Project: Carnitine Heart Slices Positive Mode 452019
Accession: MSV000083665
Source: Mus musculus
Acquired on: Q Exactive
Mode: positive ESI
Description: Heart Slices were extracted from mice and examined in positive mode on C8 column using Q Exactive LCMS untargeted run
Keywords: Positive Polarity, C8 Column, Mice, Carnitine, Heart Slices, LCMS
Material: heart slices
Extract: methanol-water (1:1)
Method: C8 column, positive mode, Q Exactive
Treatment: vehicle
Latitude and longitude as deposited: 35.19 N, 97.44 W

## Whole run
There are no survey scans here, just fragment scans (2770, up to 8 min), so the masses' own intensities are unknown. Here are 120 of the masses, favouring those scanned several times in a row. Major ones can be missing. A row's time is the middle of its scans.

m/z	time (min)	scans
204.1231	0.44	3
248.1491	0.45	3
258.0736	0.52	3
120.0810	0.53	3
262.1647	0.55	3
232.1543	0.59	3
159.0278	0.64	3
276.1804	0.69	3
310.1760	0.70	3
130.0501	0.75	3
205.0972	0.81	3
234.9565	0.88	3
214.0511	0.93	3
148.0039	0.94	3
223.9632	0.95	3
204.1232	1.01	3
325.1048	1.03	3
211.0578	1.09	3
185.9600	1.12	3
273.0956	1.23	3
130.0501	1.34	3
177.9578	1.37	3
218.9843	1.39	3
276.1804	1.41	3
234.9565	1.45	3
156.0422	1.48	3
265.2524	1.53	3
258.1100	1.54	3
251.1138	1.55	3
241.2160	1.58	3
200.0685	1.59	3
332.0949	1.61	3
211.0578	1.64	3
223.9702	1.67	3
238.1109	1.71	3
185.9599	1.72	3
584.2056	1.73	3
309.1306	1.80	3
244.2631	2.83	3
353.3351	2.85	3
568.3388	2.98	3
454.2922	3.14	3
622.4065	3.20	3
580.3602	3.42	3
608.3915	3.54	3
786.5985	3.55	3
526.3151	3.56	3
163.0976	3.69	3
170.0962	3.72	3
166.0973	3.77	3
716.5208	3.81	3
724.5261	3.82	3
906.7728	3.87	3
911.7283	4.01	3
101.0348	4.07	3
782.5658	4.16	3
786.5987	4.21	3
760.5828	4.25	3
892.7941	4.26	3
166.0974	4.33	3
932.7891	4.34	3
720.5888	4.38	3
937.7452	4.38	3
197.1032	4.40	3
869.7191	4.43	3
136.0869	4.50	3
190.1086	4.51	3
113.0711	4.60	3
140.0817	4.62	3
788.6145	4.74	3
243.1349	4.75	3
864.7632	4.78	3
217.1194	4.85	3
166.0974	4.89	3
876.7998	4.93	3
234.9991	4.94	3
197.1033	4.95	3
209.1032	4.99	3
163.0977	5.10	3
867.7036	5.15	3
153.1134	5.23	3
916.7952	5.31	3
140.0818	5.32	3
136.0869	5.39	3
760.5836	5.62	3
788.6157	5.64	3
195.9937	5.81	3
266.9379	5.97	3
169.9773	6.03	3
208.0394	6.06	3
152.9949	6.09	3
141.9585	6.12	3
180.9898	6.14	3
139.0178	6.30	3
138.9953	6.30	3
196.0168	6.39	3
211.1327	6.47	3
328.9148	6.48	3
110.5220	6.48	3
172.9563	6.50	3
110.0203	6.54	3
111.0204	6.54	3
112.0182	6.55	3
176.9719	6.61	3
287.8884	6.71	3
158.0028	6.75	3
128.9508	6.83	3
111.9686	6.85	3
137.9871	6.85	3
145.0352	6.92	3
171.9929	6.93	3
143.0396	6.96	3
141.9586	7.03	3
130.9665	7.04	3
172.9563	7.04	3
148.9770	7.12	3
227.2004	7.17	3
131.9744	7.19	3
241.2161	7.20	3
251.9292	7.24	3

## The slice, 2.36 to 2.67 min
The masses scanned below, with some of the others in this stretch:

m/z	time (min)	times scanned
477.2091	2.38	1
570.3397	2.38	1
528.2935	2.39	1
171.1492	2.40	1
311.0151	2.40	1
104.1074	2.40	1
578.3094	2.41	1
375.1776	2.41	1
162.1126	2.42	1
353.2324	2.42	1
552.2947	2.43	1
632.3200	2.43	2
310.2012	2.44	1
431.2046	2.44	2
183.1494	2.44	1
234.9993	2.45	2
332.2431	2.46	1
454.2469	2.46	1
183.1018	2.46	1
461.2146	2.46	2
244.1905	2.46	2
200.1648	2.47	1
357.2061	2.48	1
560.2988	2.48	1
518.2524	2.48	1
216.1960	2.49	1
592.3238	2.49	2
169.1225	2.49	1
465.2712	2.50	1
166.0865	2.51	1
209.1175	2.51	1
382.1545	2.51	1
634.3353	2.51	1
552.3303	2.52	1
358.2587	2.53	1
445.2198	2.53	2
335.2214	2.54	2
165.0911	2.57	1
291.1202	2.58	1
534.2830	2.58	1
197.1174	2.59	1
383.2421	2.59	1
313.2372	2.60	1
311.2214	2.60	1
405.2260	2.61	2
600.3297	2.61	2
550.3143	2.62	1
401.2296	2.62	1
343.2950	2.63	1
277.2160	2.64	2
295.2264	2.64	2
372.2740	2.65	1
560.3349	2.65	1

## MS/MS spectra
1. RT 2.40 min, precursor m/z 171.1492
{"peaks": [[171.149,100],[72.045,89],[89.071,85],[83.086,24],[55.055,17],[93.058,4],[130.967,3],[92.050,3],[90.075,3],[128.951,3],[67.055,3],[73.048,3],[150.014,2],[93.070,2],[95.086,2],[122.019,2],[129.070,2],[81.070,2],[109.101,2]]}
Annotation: C9H19N2O+; most likely C9H18N2O as [M+H]+. No structure assigned.
Peak formulas, by exact mass:
- 55.055 = C4H7+
- 72.045 = C3H6NO+ (loss of C6H13N)
- 83.086 = C6H11+ (loss of C3H8N2O)
- 89.071 = C3H9N2O+ (loss of C6H10)
- 171.149 = C9H19N2O+ (precursor)
Structure candidates for C9H18N2O [M+H]+, most likely first:
- 3-Cyclohexyl-1,1-dimethylurea, CN(C)C(=O)NC1CCCCC1 49%
- other 51%

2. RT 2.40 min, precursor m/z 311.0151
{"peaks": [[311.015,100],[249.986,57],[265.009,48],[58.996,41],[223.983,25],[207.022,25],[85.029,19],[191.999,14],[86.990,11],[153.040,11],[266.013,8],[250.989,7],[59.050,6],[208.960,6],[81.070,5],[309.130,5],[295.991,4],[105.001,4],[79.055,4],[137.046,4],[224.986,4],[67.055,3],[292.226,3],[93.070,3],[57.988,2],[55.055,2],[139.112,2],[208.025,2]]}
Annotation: Composition C12H11N2O4S2+; not identified further. A better scan would help confirm this.

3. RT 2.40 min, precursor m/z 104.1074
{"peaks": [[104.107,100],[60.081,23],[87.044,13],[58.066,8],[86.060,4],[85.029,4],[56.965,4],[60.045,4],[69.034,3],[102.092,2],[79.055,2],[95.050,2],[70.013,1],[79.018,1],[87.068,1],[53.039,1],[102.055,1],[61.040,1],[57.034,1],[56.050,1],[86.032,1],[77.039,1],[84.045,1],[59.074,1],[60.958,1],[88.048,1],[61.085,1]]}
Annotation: Best ion formula, uncertain: C5H14NO+.
Peak formulas, by exact mass:
- 53.039 = C4H5+
- 58.066 = C3H8N+ (loss of C2H6O)
- 60.045 = C2H6NO+ (loss of C3H8)
- 60.081 = C3H10N+ (loss of C2H4O)
- 104.107 = C5H14NO+ (precursor)

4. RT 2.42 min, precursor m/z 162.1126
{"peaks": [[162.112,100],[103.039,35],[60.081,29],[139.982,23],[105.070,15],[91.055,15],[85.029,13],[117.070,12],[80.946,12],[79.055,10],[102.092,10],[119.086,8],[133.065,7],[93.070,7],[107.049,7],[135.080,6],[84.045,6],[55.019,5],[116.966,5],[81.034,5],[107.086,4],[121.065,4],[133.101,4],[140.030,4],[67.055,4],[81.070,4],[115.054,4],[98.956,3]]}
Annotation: Composition C7H16NO3+; not identified further.
Peak formulas, by exact mass:
- 55.019 = C3H3O+
- 60.081 = C3H10N+
- 67.055 = C5H7+
- 79.055 = C6H7+
- 81.034 = C5H5O+
- 81.070 = C6H9+
- 84.045 = C4H6NO+
- 85.029 = C4H5O2+
- 91.055 = C7H7+
- 102.092 = C5H12NO+ (loss of C2H4O2)
- 103.039 = C4H7O3+ (loss of C3H9N)
- 162.112 = C7H16NO3+ (precursor)

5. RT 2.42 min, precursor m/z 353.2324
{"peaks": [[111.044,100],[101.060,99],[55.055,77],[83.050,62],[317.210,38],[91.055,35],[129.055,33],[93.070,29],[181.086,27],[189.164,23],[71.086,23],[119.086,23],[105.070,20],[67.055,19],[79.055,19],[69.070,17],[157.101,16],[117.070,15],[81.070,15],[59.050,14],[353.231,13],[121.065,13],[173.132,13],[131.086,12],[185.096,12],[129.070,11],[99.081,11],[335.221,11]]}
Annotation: Composition C20H33O5+; not identified further.
Peak formulas, by exact mass:
- 55.055 = C4H7+
- 59.050 = C3H7O+
- 67.055 = C5H7+
- 69.070 = C5H9+
- 71.086 = C5H11+
- 79.055 = C6H7+
- 81.070 = C6H9+
- 83.050 = C5H7O+
- 91.055 = C7H7+
- 93.070 = C7H9+
- 99.081 = C6H11O+
- 101.060 = C5H9O2+
- 105.070 = C8H9+
- 111.044 = C6H7O2+
- 117.070 = C9H9+
- 119.086 = C9H11+
- 121.065 = C8H9O+
- 129.055 = C6H9O3+
- 129.070 = C10H9+
- 131.086 = C10H11+
- 157.101 = C12H13+
- 173.132 = C13H17+
- 181.086 = C10H13O3+
- 185.096 = C13H13O+
- 189.164 = C14H21+
- 335.221 = C20H31O4+ (loss of H2O)
- 353.231 = C20H33O5+ (precursor)

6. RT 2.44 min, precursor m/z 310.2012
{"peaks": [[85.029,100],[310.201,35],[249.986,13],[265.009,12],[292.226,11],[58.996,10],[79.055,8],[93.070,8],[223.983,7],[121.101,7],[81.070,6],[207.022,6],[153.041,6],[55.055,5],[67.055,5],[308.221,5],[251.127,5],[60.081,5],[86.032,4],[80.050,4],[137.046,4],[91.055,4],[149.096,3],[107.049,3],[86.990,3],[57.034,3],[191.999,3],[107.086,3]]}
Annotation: [M+H]+ of CAR 10:3, C17H27NO4 (rule-based lipid annotation).
Peak formulas, by exact mass:
- 55.055 = C4H7+
- 60.081 = C3H10N+
- 67.055 = C5H7+
- 79.055 = C6H7+
- 81.070 = C6H9+
- 85.029 = C4H5O2+
- 93.070 = C7H9+
- 121.101 = C9H13+
- 310.201 = C17H28NO4+ (precursor)

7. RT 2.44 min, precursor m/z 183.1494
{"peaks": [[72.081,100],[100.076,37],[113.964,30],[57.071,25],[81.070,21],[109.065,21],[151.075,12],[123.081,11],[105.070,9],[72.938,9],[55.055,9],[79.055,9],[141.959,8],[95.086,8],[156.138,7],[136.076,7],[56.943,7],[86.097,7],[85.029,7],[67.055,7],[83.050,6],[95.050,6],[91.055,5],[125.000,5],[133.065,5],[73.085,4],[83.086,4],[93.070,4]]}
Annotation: Composition C10H19N2O+; not identified further.
Peak formulas, by exact mass:
- 55.055 = C4H7+
- 57.071 = C4H9+
- 67.055 = C5H7+
- 72.081 = C4H10N+
- 79.055 = C6H7+
- 81.070 = C6H9+
- 83.050 = C5H7O+
- 83.086 = C6H11+
- 86.097 = C5H12N+ (loss of C5H7NO)
- 91.055 = C7H7+
- 95.050 = C6H7O+ (loss of C4H12N2)
- 95.086 = C7H11+ (loss of C3H8N2O)
- 100.076 = C5H10NO+ (loss of C5H9N)
- 105.070 = C8H9+
- 109.065 = C7H9O+ (loss of C3H10N2)
- 123.081 = C8H11O+ (loss of C2H8N2)
- 156.138 = C9H18NO+ (loss of HCN)

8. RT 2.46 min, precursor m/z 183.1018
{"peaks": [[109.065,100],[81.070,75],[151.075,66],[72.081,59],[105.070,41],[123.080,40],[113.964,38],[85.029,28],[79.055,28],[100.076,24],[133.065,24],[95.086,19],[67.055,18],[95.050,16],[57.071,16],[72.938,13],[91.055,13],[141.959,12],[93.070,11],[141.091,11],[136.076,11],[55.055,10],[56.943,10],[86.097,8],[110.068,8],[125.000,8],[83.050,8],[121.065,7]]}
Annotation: C10H15O3+; most likely C10H14O3 as [M+H]+. No structure assigned.
Peak formulas, by exact mass:
- 55.055 = C4H7+
- 57.071 = C4H9+
- 67.055 = C5H7+
- 79.055 = C6H7+
- 81.070 = C6H9+
- 83.050 = C5H7O+
- 85.029 = C4H5O2+ (loss of C6H10O)
- 91.055 = C7H7+ (loss of C3H8O3)
- 93.070 = C7H9+ (loss of C3H6O3)
- 95.050 = C6H7O+ (loss of C4H8O2)
- 95.086 = C7H11+ (loss of C3H4O3)
- 105.070 = C8H9+ (loss of C2H6O3)
- 109.065 = C7H9O+ (loss of C3H6O2)
- 121.065 = C8H9O+ (loss of C2H6O2)
- 123.080 = C8H11O+ (loss of C2H4O2)
- 133.065 = C9H9O+
- 141.091 = C8H13O2+ (loss of C2H2O)
- 151.075 = C9H11O2+ (loss of CH4O)

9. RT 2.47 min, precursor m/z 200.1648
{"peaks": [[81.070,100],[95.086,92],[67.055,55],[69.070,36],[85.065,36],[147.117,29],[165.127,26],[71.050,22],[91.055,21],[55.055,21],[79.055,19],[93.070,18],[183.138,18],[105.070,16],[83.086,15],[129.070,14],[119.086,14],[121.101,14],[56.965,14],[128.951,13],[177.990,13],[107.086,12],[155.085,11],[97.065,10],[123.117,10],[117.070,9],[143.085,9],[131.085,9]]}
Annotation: Best ion formula, uncertain: C11H22NO2+.
Peak formulas, by exact mass:
- 55.055 = C4H7+
- 67.055 = C5H7+
- 69.070 = C5H9+
- 71.050 = C4H7O+
- 79.055 = C6H7+
- 81.070 = C6H9+
- 83.086 = C6H11+
- 85.065 = C5H9O+
- 91.055 = C7H7+
- 93.070 = C7H9+
- 95.086 = C7H11+
- 97.065 = C6H9O+
- 105.070 = C8H9+
- 107.086 = C8H11+
- 119.086 = C9H11+
- 121.101 = C9H13+
- 123.117 = C9H15+ (loss of C2H7NO2)
- 147.117 = C11H15+ (loss of 2 H2O + NH3)
- 165.127 = C11H17O+ (loss of H2O + NH3)
- 183.138 = C11H19O2+ (loss of NH3)

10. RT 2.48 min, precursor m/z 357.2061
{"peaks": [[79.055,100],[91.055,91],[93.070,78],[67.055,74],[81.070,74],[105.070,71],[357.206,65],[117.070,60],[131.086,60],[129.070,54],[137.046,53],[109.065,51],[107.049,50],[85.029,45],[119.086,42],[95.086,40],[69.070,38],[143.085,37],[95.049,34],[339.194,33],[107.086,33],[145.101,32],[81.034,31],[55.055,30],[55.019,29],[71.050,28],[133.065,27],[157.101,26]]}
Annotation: Composition C22H29O4+; not identified further.
Peak formulas, by exact mass:
- 55.019 = C3H3O+
- 55.055 = C4H7+
- 67.055 = C5H7+
- 69.070 = C5H9+
- 71.050 = C4H7O+
- 79.055 = C6H7+
- 81.034 = C5H5O+
- 81.070 = C6H9+
- 85.029 = C4H5O2+
- 91.055 = C7H7+
- 93.070 = C7H9+
- 95.049 = C6H7O+
- 95.086 = C7H11+
- 105.070 = C8H9+
- 107.049 = C7H7O+
- 107.086 = C8H11+
- 109.065 = C7H9O+
- 117.070 = C9H9+
- 119.086 = C9H11+
- 129.070 = C10H9+
- 131.086 = C10H11+
- 133.065 = C9H9O+
- 143.085 = C11H11+
- 145.101 = C11H13+
- 157.101 = C12H13+
- 357.206 = C22H29O4+ (precursor)

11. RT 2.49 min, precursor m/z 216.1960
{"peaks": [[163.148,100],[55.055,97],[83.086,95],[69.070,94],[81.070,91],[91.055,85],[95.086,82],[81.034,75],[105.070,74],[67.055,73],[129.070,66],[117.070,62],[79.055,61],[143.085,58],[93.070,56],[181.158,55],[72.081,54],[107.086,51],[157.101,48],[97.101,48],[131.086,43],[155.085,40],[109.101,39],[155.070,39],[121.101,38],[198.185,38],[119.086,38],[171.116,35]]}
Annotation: Composition C12H26NO2+; not identified further.
Peak formulas, by exact mass:
- 55.055 = C4H7+
- 67.055 = C5H7+
- 69.070 = C5H9+
- 79.055 = C6H7+
- 81.034 = C5H5O+
- 81.070 = C6H9+
- 83.086 = C6H11+
- 91.055 = C7H7+
- 93.070 = C7H9+
- 95.086 = C7H11+
- 97.101 = C7H13+
- 105.070 = C8H9+
- 107.086 = C8H11+
- 109.101 = C8H13+
- 121.101 = C9H13+
- 163.148 = C12H19+ (loss of 2 H2O + NH3)
- 181.158 = C12H21O+ (loss of H2O + NH3)
- 198.185 = C12H24NO+ (loss of H2O)

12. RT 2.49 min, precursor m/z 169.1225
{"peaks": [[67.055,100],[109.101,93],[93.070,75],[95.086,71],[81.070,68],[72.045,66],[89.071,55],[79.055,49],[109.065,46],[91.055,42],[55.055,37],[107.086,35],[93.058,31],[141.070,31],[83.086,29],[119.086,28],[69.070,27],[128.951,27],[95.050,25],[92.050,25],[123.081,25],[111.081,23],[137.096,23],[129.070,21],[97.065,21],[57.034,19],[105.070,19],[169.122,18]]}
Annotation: Composition C10H17O2+; not identified further.
Peak formulas, by exact mass:
- 55.055 = C4H7+
- 57.034 = C3H5O+
- 67.055 = C5H7+
- 69.070 = C5H9+
- 79.055 = C6H7+ (loss of C4H10O2)
- 81.070 = C6H9+ (loss of C4H8O2)
- 83.086 = C6H11+ (loss of C4H6O2)
- 91.055 = C7H7+
- 93.070 = C7H9+ (loss of C3H8O2)
- 95.050 = C6H7O+ (loss of C4H10O)
- 95.086 = C7H11+ (loss of C3H6O2)
- 97.065 = C6H9O+ (loss of C4H8O)
- 105.070 = C8H9+
- 107.086 = C8H11+ (loss of C2H6O2)
- 109.065 = C7H9O+ (loss of C3H8O)
- 109.101 = C8H13+ (loss of C2H4O2)
- 111.081 = C7H11O+ (loss of C3H6O)
- 119.086 = C9H11+
- 123.081 = C8H11O+ (loss of C2H6O)
- 137.096 = C9H13O+ (loss of CH4O)
- 169.122 = C10H17O2+ (precursor)

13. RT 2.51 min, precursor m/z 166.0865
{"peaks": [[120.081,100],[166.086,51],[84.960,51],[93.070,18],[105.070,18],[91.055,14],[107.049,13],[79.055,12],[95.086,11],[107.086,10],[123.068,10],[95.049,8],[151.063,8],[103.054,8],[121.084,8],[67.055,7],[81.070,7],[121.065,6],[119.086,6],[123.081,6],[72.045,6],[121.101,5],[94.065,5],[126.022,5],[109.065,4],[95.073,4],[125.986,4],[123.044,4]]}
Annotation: C9H12NO2+; most likely C9H11NO2 as [M+H]+. No structure assigned.
Peak formulas, by exact mass:
- 67.055 = C5H7+ (loss of C4H5NO2)
- 72.045 = C3H6NO+ (loss of C6H6O)
- 79.055 = C6H7+ (loss of C3H5NO2)
- 81.070 = C6H9+ (loss of C3H3NO2)
- 91.055 = C7H7+ (loss of C2H5NO2)
- 93.070 = C7H9+ (loss of C2H3NO2)
- 94.065 = C6H8N+ (loss of C3H4O2)
- 95.049 = C6H7O+ (loss of C3H5NO)
- 95.086 = C7H11+ (loss of C2HNO2)
- 103.054 = C8H7+ (loss of CH5NO2)
- 105.070 = C8H9+ (loss of CH3NO2)
- 107.049 = C7H7O+ (loss of C2H5NO)
- 107.086 = C8H11+ (loss of CHNO2)
- 109.065 = C7H9O+ (loss of C2H3NO)
- 120.081 = C8H10N+ (loss of CH2O2)
- 121.065 = C8H9O+ (loss of CH3NO)
- 123.081 = C8H11O+ (loss of HNCO)
- 166.086 = C9H12NO2+ (precursor)
Structure candidates for C9H11NO2 [M+H]+, most likely first:
- Phenylalanine, NC(Cc1ccccc1)C(=O)O 40%
- other 60%

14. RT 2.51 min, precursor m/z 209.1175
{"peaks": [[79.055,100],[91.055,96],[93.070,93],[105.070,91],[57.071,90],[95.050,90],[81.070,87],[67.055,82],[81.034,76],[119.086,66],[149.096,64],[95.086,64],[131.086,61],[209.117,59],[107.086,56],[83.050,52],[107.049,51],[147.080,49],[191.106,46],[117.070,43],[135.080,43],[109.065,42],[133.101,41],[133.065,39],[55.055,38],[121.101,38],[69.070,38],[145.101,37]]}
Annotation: Composition C12H17O3+; not identified further. May be an in-source fragment.
Peak formulas, by exact mass:
- 55.055 = C4H7+
- 57.071 = C4H9+
- 67.055 = C5H7+
- 69.070 = C5H9+
- 79.055 = C6H7+
- 81.034 = C5H5O+
- 81.070 = C6H9+
- 83.050 = C5H7O+
- 91.055 = C7H7+
- 93.070 = C7H9+
- 95.050 = C6H7O+
- 95.086 = C7H11+
- 105.070 = C8H9+
- 107.049 = C7H7O+
- 107.086 = C8H11+
- 109.065 = C7H9O+
- 117.070 = C9H9+ (loss of C3H8O3)
- 119.086 = C9H11+ (loss of C3H6O3)
- 121.101 = C9H13+ (loss of C3H4O3)
- 131.086 = C10H11+ (loss of C2H6O3)
- 133.065 = C9H9O+ (loss of C3H8O2)
- 133.101 = C10H13+ (loss of C2H4O3)
- 135.080 = C9H11O+ (loss of C3H6O2)
- 145.101 = C11H13+ (loss of CH2O2 + H2O)
- 147.080 = C10H11O+ (loss of C2H6O2)
- 149.096 = C10H13O+ (loss of C2H4O2)
- 191.106 = C12H15O2+ (loss of H2O)
- 209.117 = C12H17O3+ (precursor)

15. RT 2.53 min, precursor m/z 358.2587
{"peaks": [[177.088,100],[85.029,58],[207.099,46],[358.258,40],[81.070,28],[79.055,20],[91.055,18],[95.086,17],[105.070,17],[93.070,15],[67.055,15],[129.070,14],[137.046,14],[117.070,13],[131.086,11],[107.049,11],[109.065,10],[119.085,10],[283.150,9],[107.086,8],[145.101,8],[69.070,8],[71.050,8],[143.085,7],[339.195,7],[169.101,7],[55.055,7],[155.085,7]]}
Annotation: acylcarnitine; CAR 12:1;O; C19H35NO5; [M+H]+.
Peak formulas, by exact mass:
- 55.055 = C4H7+
- 67.055 = C5H7+
- 69.070 = C5H9+
- 71.050 = C4H7O+
- 79.055 = C6H7+
- 81.070 = C6H9+
- 85.029 = C4H5O2+
- 91.055 = C7H7+
- 93.070 = C7H9+
- 95.086 = C7H11+
- 105.070 = C8H9+
- 107.049 = C7H7O+
- 107.086 = C8H11+
- 109.065 = C7H9O+
- 117.070 = C9H9+
- 119.085 = C9H11+
- 129.070 = C10H9+
- 131.086 = C10H11+
- 137.046 = C4H9O5+
- 143.085 = C11H11+
- 145.101 = C11H13+
- 155.085 = C12H11+
- 169.101 = C13H13+
- 358.258 = C19H36NO5+ (precursor)

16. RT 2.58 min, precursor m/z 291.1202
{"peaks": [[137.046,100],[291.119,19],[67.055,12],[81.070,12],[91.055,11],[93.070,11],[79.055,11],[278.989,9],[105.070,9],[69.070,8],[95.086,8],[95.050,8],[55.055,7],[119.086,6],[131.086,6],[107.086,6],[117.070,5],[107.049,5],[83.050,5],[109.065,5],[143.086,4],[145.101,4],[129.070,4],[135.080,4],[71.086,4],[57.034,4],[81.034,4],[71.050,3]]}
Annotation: Composition C14H20NaO5+; not identified further. Another ion of the same compound would help confirm this.
Peak formulas, by exact mass:
- 55.055 = C4H7+
- 67.055 = C5H7+
- 69.070 = C5H9+
- 79.055 = C6H7+
- 81.070 = C6H9+
- 83.050 = C5H7O+
- 91.055 = C7H7+
- 93.070 = C7H9+
- 95.050 = C6H7O+
- 95.086 = C7H11+
- 105.070 = C8H9+
- 107.049 = C7H7O+
- 107.086 = C8H11+
- 109.065 = C7H9O+
- 117.070 = C9H9+
- 119.086 = C9H11+
- 129.070 = C10H9+
- 131.086 = C10H11+
- 137.046 = C4H9O5+
- 143.086 = C11H11+
- 145.101 = C11H13+
- 291.119 = C14H20NaO5+ (precursor)

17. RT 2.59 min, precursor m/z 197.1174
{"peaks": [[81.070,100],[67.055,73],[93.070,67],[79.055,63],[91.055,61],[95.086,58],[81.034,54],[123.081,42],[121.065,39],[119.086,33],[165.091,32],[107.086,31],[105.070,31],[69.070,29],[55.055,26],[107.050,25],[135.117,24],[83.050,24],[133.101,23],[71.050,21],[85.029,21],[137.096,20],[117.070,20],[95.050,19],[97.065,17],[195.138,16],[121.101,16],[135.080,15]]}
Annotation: C11H17O3+; most likely C11H16O3 as [M+H]+. No structure assigned.
Peak formulas, by exact mass:
- 55.055 = C4H7+
- 67.055 = C5H7+
- 69.070 = C5H9+
- 71.050 = C4H7O+
- 79.055 = C6H7+
- 81.034 = C5H5O+
- 81.070 = C6H9+
- 83.050 = C5H7O+
- 85.029 = C4H5O2+
- 91.055 = C7H7+
- 93.070 = C7H9+
- 95.050 = C6H7O+
- 95.086 = C7H11+
- 97.065 = C6H9O+
- 105.070 = C8H9+ (loss of C3H8O3)
- 107.050 = C7H7O+ (loss of C4H10O2)
- 107.086 = C8H11+ (loss of C3H6O3)
- 117.070 = C9H9+
- 119.086 = C9H11+ (loss of C2H6O3)
- 121.065 = C8H9O+ (loss of C3H8O2)
- 121.101 = C9H13+ (loss of C2H4O3)
- 123.081 = C8H11O+ (loss of C3H6O2)
- 133.101 = C10H13+ (loss of CH2O2 + H2O)
- 135.080 = C9H11O+ (loss of C2H6O2)
- 135.117 = C10H15+ (loss of CH2O3)
- 137.096 = C9H13O+ (loss of C2H4O2)
- 165.091 = C10H13O2+ (loss of CH4O)

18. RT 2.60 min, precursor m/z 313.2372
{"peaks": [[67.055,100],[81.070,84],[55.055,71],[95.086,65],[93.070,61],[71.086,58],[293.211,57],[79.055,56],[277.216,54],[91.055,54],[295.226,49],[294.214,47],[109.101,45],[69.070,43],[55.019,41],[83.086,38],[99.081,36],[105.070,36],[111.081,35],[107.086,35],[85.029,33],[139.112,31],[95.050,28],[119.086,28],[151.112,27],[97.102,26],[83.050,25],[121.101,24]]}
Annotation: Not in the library, but it fragments like FA 18:3;O offset by +18.0106 = +H2O. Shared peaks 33, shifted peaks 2. That gives C18H33O4+. Suggests water added: a hydrated form, or a less dehydrated ion of the same compound. The link is tentative.
Peak formulas, by exact mass:
- 55.055 = C4H7+
- 67.055 = C5H7+
- 69.070 = C5H9+
- 71.086 = C5H11+
- 79.055 = C6H7+
- 81.070 = C6H9+
- 83.050 = C5H7O+
- 83.086 = C6H11+
- 91.055 = C7H7+
- 93.070 = C7H9+
- 95.050 = C6H7O+
- 95.086 = C7H11+
- 97.102 = C7H13+
- 99.081 = C6H11O+
- 105.070 = C8H9+
- 107.086 = C8H11+
- 109.101 = C8H13+
- 111.081 = C7H11O+
- 119.086 = C9H11+
- 121.101 = C9H13+
- 139.112 = C9H15O+
- 151.112 = C10H15O+
- 277.216 = C18H29O2+ (loss of 2 H2O)

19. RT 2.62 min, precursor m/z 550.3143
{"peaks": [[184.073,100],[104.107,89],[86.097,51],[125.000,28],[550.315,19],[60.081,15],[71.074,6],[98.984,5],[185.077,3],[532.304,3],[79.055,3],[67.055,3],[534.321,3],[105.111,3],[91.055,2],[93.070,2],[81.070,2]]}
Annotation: Composition C26H49NO9P+; not identified further. Likely class: Glycerophospholipids.
Peak formulas, by exact mass:
- 60.081 = C3H10N+
- 86.097 = C5H12N+
- 98.984 = H4O4P+
- 104.107 = C5H14NO+
- 125.000 = C2H6O4P+
- 184.073 = C5H15NO4P+
- 550.315 = C26H49NO9P+ (precursor)

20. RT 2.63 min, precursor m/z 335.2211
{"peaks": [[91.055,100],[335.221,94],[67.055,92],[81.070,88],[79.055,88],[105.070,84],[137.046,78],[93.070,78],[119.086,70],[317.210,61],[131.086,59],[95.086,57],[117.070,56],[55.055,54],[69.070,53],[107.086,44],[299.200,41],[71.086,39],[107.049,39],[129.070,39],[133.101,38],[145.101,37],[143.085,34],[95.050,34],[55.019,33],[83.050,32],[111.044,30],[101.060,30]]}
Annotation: Composition C20H31O4+; not identified further.
Peak formulas, by exact mass:
- 55.019 = C3H3O+
- 55.055 = C4H7+
- 67.055 = C5H7+
- 69.070 = C5H9+
- 71.086 = C5H11+
- 79.055 = C6H7+
- 81.070 = C6H9+
- 83.050 = C5H7O+
- 91.055 = C7H7+
- 93.070 = C7H9+
- 95.050 = C6H7O+
- 95.086 = C7H11+
- 101.060 = C5H9O2+
- 105.070 = C8H9+
- 107.049 = C7H7O+
- 107.086 = C8H11+
- 111.044 = C6H7O2+
- 117.070 = C9H9+
- 119.086 = C9H11+
- 129.070 = C10H9+
- 131.086 = C10H11+
- 133.101 = C10H13+
- 143.085 = C11H11+
- 145.101 = C11H13+
- 335.221 = C20H31O4+ (precursor)

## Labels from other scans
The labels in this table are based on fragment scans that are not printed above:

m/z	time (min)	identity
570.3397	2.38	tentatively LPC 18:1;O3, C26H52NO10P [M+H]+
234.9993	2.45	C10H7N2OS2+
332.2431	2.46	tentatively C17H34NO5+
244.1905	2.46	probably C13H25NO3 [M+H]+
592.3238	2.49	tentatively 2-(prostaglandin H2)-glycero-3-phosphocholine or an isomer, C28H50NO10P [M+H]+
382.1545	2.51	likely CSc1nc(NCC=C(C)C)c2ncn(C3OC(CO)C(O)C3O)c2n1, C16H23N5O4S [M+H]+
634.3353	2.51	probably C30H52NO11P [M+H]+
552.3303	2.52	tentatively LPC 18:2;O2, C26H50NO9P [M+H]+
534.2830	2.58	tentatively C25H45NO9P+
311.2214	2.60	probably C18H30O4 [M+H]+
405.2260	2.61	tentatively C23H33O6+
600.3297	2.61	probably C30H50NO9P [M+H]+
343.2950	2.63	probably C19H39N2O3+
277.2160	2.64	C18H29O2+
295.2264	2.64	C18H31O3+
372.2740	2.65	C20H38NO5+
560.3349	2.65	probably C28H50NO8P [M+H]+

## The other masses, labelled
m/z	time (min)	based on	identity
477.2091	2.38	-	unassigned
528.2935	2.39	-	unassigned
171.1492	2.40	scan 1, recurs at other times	probably C9H18N2O [M+H]+ (perhaps background, or a peak's tail)
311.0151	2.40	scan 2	probably C12H11N2O4S2+
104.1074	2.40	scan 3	tentatively C5H14NO+
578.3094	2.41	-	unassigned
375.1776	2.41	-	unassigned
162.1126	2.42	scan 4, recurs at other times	C7H16NO3+ (perhaps background, or a peak's tail)
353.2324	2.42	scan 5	C20H33O5+
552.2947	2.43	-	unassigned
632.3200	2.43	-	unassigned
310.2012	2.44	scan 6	CAR 10:3, C17H27NO4 [M+H]+
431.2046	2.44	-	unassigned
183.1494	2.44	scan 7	C10H19N2O+
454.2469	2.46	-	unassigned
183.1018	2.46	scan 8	probably C10H14O3 [M+H]+
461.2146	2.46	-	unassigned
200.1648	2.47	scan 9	tentatively C11H22NO2+
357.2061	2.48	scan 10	C22H29O4+
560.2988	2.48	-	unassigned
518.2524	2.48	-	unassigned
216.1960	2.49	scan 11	C12H26NO2+
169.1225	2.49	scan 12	C10H17O2+
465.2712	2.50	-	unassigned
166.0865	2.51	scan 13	probably C9H11NO2 [M+H]+
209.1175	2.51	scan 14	C12H17O3+
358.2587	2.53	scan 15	CAR 12:1;O, C19H35NO5 [M+H]+
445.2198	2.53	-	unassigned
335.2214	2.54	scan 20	C20H31O4+
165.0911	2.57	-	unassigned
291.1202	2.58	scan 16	probably C14H20NaO5+
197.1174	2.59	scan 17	probably C11H16O3 [M+H]+
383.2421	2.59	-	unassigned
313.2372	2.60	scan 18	C18H33O4+
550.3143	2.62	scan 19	C26H49NO9P+
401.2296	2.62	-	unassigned